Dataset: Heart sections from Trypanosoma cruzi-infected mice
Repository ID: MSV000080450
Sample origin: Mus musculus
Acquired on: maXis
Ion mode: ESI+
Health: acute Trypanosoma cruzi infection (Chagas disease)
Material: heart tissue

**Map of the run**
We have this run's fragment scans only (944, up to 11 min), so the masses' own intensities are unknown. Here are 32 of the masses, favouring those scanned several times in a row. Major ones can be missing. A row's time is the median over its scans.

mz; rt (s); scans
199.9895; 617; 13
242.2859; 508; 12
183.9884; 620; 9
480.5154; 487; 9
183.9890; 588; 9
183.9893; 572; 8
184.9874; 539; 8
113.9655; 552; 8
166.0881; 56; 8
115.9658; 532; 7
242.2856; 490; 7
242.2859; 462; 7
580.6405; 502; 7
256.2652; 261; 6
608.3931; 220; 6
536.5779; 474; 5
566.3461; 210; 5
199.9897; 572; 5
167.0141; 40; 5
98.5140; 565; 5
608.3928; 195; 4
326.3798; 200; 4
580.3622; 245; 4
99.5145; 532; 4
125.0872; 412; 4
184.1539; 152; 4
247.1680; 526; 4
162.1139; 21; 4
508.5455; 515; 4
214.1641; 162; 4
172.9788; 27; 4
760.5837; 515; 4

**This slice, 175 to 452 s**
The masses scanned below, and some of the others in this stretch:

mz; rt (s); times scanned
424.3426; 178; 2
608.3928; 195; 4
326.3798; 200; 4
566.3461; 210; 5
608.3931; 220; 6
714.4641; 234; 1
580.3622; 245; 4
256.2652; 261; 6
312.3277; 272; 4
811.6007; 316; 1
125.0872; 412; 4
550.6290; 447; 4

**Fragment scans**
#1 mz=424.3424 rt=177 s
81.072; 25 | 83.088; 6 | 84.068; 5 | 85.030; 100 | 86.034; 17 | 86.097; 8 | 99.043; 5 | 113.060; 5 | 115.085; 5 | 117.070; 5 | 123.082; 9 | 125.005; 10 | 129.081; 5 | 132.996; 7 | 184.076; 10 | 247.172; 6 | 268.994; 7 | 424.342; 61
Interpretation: Ion formula C25H46NO4+; adduct and structure open. This scan alone may not settle the call. Much of the strong signal is not assigned to this ion.

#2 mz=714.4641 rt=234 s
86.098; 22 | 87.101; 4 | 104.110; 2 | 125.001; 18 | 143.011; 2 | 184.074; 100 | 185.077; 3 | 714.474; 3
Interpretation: Tentative composition C38H69NO9P+. This scan alone may not settle the call. Estimated probability 0.73.

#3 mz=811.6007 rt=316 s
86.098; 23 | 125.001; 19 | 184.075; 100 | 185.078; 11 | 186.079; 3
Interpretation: A weak lead: PC 38:4, C46H84NO8P, [M+H]+. What was isolated is the M+1 isotope of that ion. Estimated probability 0.64.

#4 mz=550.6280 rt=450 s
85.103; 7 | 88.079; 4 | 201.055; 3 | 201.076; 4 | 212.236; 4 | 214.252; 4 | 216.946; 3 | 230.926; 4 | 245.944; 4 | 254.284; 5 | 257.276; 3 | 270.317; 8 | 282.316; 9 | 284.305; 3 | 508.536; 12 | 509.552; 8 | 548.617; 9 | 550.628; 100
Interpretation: Peaks explained: 282.316 C19H40N+, 270.317 C18H40N+. Tentative composition C38H80N+.

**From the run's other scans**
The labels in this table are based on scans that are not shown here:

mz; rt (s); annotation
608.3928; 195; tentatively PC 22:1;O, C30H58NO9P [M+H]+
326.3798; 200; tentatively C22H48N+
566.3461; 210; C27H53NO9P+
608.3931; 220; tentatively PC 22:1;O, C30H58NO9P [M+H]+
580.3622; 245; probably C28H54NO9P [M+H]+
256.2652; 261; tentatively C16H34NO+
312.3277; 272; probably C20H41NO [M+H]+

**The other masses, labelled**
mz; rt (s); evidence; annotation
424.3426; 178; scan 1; probably C25H46NO4+ (the spectrum may be mixed)
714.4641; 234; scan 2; tentatively C38H69NO9P+
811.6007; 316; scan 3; perhaps an isotope peak of C46H85NO8P+
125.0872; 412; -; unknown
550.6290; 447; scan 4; tentatively C38H80N+